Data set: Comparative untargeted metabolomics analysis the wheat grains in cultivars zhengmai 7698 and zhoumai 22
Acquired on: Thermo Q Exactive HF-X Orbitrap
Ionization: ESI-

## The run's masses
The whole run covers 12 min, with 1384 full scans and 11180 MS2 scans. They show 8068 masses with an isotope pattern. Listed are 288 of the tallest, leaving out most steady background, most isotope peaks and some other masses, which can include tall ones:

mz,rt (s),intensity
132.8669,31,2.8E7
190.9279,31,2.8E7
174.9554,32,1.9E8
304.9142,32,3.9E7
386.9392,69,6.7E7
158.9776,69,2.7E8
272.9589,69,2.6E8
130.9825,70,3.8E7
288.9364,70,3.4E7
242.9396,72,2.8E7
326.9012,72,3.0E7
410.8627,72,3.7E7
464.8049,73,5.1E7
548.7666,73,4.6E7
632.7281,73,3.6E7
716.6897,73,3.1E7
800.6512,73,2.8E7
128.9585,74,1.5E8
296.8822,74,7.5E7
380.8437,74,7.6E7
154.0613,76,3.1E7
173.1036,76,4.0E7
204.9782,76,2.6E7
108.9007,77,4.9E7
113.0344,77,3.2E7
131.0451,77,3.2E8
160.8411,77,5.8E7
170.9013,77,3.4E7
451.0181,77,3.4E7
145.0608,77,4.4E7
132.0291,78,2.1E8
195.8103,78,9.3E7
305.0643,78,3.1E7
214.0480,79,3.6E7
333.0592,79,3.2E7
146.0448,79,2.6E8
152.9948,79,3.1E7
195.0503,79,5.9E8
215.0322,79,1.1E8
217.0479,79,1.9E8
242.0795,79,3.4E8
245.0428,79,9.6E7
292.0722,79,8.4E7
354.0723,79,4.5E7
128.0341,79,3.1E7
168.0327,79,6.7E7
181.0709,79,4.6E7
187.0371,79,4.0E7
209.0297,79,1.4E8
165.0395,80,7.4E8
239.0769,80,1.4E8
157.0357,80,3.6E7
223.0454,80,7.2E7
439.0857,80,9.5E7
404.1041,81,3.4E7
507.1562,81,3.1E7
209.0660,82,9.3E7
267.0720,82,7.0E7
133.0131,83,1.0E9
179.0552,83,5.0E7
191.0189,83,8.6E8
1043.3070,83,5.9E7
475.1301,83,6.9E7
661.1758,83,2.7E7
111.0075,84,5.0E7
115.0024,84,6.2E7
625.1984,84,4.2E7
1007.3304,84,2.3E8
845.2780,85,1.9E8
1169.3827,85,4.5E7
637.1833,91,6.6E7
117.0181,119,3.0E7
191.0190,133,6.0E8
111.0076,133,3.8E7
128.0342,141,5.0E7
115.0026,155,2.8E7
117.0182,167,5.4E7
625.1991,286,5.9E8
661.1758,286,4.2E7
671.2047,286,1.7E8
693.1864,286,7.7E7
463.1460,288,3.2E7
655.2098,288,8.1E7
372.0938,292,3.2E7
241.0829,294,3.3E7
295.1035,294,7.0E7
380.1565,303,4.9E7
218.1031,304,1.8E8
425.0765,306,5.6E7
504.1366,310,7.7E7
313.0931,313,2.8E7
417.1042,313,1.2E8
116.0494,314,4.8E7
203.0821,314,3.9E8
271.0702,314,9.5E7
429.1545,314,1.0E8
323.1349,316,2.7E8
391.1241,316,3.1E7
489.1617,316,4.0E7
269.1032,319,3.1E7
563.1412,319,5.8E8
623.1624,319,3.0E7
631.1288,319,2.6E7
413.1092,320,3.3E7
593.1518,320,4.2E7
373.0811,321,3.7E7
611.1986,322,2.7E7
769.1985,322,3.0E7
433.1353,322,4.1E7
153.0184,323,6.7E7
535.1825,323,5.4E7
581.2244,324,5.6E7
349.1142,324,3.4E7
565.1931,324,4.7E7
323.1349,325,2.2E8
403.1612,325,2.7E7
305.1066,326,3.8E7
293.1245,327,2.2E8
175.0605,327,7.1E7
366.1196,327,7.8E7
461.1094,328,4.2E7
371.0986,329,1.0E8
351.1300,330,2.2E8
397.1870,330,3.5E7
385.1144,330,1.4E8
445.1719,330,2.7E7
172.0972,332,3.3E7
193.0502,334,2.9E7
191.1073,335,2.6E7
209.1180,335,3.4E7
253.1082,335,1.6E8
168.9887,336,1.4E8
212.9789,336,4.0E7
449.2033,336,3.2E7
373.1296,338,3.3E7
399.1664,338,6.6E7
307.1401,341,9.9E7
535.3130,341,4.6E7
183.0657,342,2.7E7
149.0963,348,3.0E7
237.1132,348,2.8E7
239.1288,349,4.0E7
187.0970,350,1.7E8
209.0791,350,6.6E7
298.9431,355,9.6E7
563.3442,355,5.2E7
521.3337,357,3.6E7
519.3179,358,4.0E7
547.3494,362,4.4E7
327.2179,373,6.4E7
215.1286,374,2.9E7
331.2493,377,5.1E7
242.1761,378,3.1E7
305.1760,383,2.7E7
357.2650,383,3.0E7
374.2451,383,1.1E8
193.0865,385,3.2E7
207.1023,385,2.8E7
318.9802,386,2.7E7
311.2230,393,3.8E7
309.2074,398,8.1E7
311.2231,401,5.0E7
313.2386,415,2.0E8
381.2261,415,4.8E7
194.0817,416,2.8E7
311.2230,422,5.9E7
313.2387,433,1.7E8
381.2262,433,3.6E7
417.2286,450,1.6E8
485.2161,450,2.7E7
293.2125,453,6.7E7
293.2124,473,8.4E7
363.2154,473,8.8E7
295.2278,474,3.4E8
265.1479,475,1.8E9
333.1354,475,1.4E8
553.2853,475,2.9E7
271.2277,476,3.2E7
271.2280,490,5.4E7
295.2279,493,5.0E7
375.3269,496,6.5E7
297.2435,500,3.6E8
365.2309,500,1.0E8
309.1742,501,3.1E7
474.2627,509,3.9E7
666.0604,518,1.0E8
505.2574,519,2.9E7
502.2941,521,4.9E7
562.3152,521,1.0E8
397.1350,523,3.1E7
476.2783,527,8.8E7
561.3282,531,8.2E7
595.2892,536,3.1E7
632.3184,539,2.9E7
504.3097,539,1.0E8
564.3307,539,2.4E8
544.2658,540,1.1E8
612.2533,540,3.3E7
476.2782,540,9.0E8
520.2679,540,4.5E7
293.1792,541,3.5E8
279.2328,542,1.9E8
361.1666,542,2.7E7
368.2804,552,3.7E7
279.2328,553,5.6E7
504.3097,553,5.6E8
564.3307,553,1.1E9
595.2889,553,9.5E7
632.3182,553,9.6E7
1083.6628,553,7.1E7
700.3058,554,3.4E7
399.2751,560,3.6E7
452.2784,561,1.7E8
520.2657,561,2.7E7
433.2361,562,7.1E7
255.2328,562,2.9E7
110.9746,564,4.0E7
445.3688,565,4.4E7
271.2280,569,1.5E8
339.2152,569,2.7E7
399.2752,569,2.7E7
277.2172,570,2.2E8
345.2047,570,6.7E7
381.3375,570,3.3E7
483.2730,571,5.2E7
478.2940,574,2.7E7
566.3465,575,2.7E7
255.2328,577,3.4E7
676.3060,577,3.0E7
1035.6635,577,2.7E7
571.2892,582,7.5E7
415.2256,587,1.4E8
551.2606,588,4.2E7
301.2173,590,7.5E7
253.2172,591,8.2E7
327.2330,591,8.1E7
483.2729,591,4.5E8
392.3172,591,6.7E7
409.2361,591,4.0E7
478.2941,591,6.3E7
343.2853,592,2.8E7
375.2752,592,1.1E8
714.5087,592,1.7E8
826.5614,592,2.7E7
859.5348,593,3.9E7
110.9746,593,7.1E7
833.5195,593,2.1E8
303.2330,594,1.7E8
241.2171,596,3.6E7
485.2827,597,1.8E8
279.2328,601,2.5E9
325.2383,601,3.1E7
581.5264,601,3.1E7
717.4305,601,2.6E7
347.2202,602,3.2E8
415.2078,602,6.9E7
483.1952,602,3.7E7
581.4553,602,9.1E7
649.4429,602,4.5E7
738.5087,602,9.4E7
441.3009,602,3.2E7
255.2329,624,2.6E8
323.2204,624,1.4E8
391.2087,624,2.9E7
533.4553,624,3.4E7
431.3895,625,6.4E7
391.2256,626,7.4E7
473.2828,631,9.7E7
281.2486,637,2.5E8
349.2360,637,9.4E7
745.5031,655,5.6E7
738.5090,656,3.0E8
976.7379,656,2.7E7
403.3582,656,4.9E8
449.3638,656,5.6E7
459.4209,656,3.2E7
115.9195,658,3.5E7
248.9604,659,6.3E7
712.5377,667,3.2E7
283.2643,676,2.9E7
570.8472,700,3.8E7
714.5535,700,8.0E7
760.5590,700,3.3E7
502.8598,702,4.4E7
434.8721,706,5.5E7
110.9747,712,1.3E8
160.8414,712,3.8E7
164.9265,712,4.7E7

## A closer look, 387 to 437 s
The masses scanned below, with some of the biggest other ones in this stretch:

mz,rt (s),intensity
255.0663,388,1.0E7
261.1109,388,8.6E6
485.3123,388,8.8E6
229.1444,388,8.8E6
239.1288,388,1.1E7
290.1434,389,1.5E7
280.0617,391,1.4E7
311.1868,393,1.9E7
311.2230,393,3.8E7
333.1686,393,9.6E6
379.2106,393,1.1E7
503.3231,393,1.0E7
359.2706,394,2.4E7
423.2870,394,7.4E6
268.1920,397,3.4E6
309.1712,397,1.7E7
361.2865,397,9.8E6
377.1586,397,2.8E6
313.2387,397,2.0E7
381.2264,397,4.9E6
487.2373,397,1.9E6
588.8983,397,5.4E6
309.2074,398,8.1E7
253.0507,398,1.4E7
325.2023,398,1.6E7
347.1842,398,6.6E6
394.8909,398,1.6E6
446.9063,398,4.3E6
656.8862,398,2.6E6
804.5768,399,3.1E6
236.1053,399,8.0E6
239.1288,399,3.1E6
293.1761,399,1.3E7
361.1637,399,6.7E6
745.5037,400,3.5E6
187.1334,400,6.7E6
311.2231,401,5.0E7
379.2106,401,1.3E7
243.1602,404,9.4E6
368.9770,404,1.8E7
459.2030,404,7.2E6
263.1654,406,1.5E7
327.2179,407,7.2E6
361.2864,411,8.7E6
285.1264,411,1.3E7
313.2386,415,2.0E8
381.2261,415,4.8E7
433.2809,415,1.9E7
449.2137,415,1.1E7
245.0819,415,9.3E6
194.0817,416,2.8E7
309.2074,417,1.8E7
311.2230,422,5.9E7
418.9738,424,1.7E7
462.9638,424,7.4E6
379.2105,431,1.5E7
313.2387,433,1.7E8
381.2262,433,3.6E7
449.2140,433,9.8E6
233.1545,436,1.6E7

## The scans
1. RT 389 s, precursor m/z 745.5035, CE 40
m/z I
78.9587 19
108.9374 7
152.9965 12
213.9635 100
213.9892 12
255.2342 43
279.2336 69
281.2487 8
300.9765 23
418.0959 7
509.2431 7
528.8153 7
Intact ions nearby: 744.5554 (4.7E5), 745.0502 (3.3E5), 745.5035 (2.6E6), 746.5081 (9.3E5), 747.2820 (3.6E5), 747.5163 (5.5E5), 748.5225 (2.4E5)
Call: Composition C40H74O10P-; not identified further.

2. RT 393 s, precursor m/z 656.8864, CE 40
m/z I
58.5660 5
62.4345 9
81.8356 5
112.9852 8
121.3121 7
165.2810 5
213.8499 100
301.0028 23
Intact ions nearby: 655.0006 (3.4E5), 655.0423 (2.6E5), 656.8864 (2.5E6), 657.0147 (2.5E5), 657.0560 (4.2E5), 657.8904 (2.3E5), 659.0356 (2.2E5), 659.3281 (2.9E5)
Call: Reads as inorganic or metal-containing ion. This scan alone may not settle the call.

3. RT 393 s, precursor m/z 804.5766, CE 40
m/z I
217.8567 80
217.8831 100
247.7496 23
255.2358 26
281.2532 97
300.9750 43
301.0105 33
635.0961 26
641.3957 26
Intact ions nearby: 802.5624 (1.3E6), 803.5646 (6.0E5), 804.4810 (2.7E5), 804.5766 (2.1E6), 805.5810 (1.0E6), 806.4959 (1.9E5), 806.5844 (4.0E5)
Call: Composition C43H83NO10P-; not identified further. Much of the strong signal is not assigned to this ion.

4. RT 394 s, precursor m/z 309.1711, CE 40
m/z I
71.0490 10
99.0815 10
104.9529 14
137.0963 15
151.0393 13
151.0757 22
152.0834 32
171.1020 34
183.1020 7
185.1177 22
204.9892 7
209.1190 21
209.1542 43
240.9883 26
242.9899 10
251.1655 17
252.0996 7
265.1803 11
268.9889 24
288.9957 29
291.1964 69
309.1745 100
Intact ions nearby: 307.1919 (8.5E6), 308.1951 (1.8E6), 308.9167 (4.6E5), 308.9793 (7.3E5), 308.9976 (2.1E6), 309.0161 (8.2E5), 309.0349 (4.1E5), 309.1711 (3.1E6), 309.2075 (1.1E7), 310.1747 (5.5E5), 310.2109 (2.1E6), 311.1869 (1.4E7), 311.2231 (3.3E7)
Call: Unknown. The spectrum may be mixed.

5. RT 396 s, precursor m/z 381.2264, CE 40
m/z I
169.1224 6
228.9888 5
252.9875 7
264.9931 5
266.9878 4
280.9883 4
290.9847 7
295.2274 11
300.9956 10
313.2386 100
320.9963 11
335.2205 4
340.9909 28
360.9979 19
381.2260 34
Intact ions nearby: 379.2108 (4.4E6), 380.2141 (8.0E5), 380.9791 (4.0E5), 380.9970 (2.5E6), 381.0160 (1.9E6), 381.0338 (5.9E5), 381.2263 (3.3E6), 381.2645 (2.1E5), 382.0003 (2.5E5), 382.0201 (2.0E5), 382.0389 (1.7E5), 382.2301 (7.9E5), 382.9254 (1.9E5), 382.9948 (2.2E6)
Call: Best ion formula, uncertain: C19H34NaO6-. Another ion of the same compound would help confirm this. The spectrum may be mixed.

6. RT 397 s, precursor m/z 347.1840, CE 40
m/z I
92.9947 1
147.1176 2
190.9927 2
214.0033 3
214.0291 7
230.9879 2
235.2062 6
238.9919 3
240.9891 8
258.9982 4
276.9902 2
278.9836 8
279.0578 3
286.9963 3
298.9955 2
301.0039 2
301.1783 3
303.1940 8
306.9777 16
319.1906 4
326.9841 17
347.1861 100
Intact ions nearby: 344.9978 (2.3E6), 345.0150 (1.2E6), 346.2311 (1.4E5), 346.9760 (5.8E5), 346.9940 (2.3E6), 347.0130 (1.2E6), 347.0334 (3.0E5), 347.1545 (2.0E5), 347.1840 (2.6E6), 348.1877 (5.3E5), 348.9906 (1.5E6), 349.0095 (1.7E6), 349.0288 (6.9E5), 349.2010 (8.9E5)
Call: Unknown. The spectrum may be mixed.

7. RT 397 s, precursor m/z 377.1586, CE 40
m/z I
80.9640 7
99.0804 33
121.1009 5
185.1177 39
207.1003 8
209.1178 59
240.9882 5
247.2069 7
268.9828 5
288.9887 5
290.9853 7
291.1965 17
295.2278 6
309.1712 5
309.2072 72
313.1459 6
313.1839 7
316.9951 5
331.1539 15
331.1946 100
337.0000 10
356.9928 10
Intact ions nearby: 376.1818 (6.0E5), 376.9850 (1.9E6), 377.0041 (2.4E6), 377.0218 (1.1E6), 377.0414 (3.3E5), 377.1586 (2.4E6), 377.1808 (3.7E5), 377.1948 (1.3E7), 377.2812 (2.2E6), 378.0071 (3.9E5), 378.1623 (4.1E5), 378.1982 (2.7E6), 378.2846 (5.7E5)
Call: Composition C18H24F3O5-; not identified further. Another ion of the same compound would help confirm this. The spectrum may be mixed.

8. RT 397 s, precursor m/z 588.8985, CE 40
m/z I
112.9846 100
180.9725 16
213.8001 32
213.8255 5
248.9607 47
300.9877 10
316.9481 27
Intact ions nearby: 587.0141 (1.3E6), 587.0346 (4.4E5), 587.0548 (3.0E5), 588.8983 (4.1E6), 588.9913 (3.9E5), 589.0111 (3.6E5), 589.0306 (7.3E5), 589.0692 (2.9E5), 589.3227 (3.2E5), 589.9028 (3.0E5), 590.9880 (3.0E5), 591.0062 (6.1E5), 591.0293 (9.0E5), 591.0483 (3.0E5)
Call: Reads as inorganic or metal-containing ion.

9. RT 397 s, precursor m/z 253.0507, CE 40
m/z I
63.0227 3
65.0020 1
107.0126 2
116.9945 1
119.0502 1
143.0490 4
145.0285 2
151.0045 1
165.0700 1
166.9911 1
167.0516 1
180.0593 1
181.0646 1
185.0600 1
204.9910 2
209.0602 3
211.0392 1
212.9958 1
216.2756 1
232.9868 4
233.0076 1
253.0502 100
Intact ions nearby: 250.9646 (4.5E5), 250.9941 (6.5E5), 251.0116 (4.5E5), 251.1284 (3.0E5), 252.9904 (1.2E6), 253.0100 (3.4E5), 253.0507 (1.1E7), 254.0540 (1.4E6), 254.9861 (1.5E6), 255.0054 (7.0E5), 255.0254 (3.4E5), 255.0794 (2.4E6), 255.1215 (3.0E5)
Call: C15H9O4-; most likely C15H10O4 as [M-H]-. No structure assigned.

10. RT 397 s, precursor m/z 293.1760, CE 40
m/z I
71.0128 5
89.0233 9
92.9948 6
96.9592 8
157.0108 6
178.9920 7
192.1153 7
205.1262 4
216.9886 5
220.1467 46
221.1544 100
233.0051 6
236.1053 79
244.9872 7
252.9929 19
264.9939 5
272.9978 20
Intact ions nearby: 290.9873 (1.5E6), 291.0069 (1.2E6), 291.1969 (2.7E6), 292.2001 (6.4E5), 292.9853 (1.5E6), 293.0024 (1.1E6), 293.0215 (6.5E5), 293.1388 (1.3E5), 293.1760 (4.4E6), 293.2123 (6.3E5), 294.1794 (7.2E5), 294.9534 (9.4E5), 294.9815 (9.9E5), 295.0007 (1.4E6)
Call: Composition C17H25O4-; not identified further. This scan alone may not settle the call.

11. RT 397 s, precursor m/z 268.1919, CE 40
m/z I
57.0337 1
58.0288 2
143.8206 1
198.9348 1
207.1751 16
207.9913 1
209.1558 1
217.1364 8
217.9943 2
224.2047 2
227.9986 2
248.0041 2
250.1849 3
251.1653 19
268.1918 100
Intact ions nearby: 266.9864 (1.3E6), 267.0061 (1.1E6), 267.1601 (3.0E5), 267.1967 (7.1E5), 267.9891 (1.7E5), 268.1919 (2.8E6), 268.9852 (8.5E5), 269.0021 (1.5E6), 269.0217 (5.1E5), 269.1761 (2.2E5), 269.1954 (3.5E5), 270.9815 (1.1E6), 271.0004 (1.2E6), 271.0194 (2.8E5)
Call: No annotation.

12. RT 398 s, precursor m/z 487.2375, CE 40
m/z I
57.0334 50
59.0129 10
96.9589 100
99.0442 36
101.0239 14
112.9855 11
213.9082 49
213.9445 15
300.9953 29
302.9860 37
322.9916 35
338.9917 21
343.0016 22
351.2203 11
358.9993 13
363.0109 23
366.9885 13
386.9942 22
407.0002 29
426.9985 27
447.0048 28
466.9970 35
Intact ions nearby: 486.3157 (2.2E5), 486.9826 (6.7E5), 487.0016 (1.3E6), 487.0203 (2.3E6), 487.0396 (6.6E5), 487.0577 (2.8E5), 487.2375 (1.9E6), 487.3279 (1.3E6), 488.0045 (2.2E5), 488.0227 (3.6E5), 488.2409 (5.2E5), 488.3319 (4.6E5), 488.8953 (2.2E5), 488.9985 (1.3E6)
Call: Unassigned. The spectrum may be mixed.

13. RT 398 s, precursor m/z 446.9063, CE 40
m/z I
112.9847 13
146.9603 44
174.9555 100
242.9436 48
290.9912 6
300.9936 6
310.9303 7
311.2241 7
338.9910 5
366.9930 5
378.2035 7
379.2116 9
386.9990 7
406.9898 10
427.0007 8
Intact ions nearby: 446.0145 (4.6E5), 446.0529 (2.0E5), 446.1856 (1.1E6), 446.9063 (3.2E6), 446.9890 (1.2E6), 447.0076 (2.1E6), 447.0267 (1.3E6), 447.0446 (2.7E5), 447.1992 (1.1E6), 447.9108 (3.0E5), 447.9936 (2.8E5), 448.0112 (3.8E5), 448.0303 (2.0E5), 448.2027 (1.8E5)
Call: Reads as inorganic or metal-containing ion. The spectrum may be mixed.

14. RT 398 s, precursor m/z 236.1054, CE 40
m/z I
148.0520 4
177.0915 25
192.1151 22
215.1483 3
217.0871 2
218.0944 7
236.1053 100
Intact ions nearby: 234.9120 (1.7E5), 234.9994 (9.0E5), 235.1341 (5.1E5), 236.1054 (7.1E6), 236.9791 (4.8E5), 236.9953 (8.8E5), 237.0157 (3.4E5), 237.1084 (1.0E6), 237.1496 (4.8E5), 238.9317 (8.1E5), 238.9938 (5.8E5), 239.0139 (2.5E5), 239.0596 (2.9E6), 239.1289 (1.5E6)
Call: Precursor loses H2O to 218.0944, CO2 to 192.1151. Ranked ion formulas (unconfirmed): C10H19ClNO3-, score 0.12.

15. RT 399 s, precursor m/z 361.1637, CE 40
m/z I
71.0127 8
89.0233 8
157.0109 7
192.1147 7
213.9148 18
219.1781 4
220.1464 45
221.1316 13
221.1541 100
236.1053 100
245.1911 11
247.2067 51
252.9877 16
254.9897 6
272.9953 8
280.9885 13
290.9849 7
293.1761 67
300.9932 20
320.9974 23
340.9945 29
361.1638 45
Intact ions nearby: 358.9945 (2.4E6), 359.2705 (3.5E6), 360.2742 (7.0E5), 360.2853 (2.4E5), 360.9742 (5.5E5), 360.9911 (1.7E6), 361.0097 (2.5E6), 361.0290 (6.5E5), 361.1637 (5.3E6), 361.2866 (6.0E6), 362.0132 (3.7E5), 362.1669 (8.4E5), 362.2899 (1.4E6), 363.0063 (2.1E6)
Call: Best ion formula, uncertain: C20H25O6-. The spectrum may be mixed.

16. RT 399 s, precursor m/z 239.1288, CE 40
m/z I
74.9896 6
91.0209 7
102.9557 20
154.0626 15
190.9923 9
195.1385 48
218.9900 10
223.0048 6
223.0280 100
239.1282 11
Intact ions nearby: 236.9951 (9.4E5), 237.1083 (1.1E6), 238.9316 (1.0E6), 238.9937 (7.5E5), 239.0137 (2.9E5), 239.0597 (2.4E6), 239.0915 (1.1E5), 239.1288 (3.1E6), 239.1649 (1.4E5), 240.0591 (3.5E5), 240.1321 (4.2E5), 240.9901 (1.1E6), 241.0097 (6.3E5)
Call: Best ion formula, uncertain: C13H19O4-. The call may need more than this one scan. Much of the strong signal is not assigned to this ion. The spectrum may be mixed.

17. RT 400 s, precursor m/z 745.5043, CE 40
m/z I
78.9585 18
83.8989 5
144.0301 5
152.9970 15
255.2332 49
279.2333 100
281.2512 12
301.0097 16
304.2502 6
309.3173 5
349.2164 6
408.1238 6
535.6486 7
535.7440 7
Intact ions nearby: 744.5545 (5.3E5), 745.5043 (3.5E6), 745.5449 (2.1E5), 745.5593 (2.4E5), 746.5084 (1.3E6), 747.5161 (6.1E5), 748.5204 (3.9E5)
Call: Composition C40H74O10P-; not identified further. This scan alone may not settle the call.

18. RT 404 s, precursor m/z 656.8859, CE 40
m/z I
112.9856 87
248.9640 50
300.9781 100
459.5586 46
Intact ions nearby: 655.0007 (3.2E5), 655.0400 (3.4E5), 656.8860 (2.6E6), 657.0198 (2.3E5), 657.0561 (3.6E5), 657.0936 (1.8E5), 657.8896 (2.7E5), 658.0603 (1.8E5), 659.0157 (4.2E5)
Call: Reads as inorganic or metal-containing ion.

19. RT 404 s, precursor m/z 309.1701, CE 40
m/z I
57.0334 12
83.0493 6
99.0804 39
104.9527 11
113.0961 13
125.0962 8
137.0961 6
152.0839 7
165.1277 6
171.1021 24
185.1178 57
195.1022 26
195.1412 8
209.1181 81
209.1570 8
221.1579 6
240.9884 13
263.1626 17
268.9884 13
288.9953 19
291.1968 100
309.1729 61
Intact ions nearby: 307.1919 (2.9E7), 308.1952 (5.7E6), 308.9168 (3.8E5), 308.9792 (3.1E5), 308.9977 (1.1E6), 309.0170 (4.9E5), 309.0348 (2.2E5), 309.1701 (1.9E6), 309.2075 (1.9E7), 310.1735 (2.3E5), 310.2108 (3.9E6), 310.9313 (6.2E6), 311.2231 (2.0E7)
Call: Composition C17H25O5-; not identified further. Another ion of the same compound would help confirm this. The spectrum may be mixed.

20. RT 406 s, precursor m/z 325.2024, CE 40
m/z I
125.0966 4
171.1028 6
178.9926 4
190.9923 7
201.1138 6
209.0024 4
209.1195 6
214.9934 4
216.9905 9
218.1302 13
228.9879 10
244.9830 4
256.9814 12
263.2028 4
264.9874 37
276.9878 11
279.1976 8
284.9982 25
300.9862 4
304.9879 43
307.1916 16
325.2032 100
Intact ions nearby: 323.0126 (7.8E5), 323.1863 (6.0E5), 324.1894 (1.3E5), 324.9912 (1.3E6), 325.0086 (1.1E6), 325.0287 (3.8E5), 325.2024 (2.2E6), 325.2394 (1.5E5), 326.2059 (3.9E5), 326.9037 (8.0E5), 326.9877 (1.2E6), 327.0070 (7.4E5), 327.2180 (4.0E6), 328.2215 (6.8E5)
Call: Unassigned. The spectrum may be mixed.

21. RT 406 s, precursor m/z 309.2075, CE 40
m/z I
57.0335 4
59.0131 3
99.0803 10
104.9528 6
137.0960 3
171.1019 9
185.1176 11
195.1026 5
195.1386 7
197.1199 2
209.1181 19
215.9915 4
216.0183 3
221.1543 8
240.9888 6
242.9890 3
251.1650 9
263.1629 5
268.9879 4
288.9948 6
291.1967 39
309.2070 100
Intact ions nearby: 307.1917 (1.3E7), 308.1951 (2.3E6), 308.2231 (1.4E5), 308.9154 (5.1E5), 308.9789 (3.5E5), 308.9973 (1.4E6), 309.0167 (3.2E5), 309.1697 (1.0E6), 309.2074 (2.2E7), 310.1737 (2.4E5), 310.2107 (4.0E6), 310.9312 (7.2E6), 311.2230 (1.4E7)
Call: Precursor loses C2H6O to 263.1629.

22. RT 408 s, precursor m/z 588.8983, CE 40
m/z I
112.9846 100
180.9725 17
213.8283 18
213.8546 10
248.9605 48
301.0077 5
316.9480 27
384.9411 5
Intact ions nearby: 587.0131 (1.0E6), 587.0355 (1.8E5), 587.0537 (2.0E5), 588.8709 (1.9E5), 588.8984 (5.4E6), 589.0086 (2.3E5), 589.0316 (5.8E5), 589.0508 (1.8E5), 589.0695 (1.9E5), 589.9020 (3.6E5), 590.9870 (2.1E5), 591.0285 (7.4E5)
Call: Reads as inorganic or metal-containing ion.

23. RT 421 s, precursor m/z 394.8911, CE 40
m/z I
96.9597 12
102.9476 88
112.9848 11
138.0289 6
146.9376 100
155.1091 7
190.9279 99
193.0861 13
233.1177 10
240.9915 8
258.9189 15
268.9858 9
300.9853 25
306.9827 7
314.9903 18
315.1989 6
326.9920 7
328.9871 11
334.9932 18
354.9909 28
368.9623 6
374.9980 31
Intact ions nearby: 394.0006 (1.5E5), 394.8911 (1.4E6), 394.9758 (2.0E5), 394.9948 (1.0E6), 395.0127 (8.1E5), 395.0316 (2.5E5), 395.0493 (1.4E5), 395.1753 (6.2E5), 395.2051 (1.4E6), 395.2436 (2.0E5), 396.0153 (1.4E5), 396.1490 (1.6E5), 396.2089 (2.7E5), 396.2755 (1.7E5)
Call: Reads as inorganic or metal-containing ion. The spectrum may be mixed.

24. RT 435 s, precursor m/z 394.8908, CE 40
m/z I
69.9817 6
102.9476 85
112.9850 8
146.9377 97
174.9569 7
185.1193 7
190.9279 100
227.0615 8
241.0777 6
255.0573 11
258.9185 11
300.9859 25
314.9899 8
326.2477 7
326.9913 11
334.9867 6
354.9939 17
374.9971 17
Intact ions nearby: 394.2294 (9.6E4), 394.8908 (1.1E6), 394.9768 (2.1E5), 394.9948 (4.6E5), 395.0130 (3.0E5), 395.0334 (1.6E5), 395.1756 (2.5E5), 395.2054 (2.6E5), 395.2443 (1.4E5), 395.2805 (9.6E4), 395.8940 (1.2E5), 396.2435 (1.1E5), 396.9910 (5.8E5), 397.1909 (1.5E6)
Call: Reads as inorganic or metal-containing ion. The spectrum may be mixed.

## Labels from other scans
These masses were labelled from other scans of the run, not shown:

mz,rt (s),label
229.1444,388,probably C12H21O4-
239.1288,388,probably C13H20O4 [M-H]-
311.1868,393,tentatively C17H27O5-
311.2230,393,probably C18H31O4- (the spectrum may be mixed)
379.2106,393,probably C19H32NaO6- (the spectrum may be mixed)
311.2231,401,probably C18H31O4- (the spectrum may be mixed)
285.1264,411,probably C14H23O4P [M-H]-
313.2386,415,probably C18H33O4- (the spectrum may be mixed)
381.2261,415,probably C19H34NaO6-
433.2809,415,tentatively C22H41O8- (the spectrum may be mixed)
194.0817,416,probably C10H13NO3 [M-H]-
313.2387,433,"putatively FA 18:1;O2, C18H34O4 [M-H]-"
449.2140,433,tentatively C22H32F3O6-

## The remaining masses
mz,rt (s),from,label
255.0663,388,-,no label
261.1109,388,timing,probably [M+Na-2H]- of the molecule that gives 239.1288 (C13H20O4)
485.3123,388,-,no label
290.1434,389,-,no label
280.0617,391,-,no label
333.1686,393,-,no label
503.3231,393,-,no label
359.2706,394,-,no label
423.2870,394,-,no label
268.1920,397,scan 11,no label
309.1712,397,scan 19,probably C17H25O5- (the spectrum may be mixed)
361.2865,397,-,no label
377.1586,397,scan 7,probably C18H24F3O5- (the spectrum may be mixed)
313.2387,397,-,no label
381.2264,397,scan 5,tentatively C19H34NaO6- (the spectrum may be mixed)
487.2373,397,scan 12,no label
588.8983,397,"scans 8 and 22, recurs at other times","probably an inorganic or metal-containing ion (perhaps background, or a peak's tail)"
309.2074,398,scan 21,no label
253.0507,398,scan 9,probably C15H10O4 [M-H]-
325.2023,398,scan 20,no label
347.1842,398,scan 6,no label
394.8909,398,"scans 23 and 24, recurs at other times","probably an inorganic or metal-containing ion (perhaps background, or a peak's tail)"
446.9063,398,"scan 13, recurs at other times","probably an inorganic or metal-containing ion (perhaps background, or a peak's tail)"
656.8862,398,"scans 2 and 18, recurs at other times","probably an inorganic or metal-containing ion (perhaps background, or a peak's tail)"
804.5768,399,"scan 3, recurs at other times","probably C43H83NO10P- (the spectrum may be mixed) (perhaps background, or a peak's tail)"
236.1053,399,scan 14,no label
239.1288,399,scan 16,tentatively C13H19O4- (the spectrum may be mixed)
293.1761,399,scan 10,probably C17H25O4-
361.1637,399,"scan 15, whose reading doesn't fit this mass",no label
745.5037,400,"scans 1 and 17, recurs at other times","probably C40H74O10P- (perhaps background, or a peak's tail)"
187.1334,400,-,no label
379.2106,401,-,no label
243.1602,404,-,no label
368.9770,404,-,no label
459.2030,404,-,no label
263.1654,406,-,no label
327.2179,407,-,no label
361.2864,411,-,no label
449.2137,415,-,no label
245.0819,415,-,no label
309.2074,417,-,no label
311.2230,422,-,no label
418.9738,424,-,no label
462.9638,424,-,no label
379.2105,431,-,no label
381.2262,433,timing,probably [M-H+HCOONa]- of the molecule that gives 313.2387 (putatively FA 18:1;O2)
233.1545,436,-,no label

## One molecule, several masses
- At 388 s, 2 masses probably come from one molecule, C13H20O4: 239.1288 [M-H]- and 261.1109 [M+Na-2H]-.
- At 433 s, 2 masses probably come from one molecule, putatively FA 18:1;O2 (C18H34O4): 313.2387 [M-H]- and 381.2262 [M-H+HCOONa]-.